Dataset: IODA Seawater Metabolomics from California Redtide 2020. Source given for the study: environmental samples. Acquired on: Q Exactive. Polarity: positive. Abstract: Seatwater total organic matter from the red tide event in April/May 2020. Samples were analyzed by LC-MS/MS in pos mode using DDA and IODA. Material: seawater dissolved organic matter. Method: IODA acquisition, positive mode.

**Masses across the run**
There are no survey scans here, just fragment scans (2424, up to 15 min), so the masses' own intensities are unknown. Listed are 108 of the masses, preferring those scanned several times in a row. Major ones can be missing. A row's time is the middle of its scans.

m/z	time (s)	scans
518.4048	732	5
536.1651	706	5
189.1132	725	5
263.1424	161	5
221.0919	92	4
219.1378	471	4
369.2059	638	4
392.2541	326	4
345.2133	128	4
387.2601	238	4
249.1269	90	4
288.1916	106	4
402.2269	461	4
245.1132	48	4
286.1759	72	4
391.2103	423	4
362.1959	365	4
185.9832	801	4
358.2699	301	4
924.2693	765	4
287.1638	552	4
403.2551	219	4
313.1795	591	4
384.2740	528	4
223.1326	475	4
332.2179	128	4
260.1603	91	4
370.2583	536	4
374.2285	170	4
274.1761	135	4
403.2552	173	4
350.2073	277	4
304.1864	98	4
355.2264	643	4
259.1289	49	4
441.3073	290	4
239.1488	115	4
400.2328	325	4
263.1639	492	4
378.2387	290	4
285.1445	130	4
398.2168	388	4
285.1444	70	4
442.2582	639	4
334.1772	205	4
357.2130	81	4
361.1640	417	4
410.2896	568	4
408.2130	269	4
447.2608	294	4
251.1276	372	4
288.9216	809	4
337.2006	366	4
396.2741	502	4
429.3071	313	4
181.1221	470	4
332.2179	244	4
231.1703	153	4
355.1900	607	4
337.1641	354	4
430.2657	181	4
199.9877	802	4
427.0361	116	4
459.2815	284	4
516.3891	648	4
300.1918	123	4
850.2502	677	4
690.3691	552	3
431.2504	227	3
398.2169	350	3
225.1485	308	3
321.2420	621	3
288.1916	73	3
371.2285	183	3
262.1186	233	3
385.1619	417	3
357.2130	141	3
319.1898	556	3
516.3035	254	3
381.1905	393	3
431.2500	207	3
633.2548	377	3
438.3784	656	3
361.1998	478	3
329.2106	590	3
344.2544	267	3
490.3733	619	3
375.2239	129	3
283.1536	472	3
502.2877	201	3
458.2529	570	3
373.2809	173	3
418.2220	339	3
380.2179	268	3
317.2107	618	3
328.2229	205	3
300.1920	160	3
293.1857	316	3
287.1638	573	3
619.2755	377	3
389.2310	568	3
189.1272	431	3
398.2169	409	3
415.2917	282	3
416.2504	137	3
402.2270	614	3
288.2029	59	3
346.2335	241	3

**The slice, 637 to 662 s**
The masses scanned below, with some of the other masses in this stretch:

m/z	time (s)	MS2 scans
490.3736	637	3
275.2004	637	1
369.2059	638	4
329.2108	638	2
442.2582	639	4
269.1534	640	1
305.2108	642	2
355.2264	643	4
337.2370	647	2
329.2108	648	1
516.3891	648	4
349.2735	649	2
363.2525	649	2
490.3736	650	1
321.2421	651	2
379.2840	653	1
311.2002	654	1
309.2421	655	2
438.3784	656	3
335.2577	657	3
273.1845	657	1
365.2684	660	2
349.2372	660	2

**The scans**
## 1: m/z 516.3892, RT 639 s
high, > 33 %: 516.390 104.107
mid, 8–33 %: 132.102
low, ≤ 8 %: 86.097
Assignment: [M+H]+ of C28H53NO7; a weak lead is LDGCC 18:1, CCCCCCCCC=CCCCCCCCC(=O)OCC(O)COC(OCC[N+](C)(C)C)C(=O)[O-] or something close to it. (p = 0.63)

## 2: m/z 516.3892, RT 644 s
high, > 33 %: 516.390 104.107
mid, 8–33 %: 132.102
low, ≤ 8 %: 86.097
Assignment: [M+H]+ of C28H53NO7; a weak lead is LDGCC 18:1, CCCCCCCCC=CCCCCCCCC(=O)OCC(O)COC(OCC[N+](C)(C)C)C(=O)[O-] or something close to it. (p = 0.63)

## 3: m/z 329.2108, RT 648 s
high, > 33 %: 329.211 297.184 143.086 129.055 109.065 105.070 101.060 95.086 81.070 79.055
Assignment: Mass differences fit CH4O to 297.184. A weak lead: FA 20:7;O methyl ester, C21H28O3, [M+H]+. (p = 0.54)

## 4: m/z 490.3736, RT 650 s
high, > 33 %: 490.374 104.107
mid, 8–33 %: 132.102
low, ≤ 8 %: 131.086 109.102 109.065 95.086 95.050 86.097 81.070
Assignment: [M+H]+ of C26H51NO7; probably LDGCC 16:0, CCCCCCCCCCCCCCCC(=O)OCC(O)COC(OCC[N+](C)(C)C)C(=O)[O-] or a near isomer. (p = 0.79)

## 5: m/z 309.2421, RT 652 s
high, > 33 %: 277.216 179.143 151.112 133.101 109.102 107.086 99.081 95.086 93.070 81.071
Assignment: Mass differences fit CH4O to 277.216. Likely the lipid FA 18:3;O methyl ester (C19H32O3, [M+H]+). (p = 0.72)

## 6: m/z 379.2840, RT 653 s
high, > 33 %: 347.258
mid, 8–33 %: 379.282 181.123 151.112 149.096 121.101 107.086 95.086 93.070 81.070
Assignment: Ion formula C23H39O4+; adduct and structure open. (p = 0.99)

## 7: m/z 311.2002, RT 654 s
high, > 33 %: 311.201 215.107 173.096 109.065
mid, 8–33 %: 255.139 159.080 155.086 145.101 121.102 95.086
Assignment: Ion formula C21H27O2+; adduct and structure open. (p = 1.00)

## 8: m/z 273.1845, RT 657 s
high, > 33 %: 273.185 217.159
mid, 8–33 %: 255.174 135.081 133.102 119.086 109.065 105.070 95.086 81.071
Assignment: Ion formula C18H25O2+; adduct and structure open. (p = 1.00)

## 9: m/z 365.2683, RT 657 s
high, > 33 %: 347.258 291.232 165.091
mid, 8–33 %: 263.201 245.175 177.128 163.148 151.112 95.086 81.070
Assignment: Ion C22H37O4+, likely [M+H]+ of C22H36O4; structure open. (p = 0.76)

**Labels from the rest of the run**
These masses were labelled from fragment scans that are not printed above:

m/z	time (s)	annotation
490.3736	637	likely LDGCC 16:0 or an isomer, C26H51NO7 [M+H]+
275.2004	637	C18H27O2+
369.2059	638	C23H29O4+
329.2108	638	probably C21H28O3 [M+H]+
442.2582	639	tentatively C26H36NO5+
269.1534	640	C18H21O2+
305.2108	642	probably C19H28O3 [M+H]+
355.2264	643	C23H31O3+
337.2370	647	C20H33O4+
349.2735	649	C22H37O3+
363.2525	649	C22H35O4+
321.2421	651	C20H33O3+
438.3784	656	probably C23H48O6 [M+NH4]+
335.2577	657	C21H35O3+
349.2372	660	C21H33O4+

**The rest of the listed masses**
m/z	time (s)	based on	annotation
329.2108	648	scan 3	tentatively FA 20:7;O methyl ester, C21H28O3 [M+H]+
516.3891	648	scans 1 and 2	tentatively LDGCC 18:1 or an isomer, C28H53NO7 [M+H]+
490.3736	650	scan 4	likely LDGCC 16:0 or an isomer, C26H51NO7 [M+H]+
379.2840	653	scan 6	C23H39O4+
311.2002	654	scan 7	C21H27O2+
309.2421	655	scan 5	likely FA 18:3;O methyl ester, C19H32O3 [M+H]+
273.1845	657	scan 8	C18H25O2+
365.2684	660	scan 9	probably C22H36O4 [M+H]+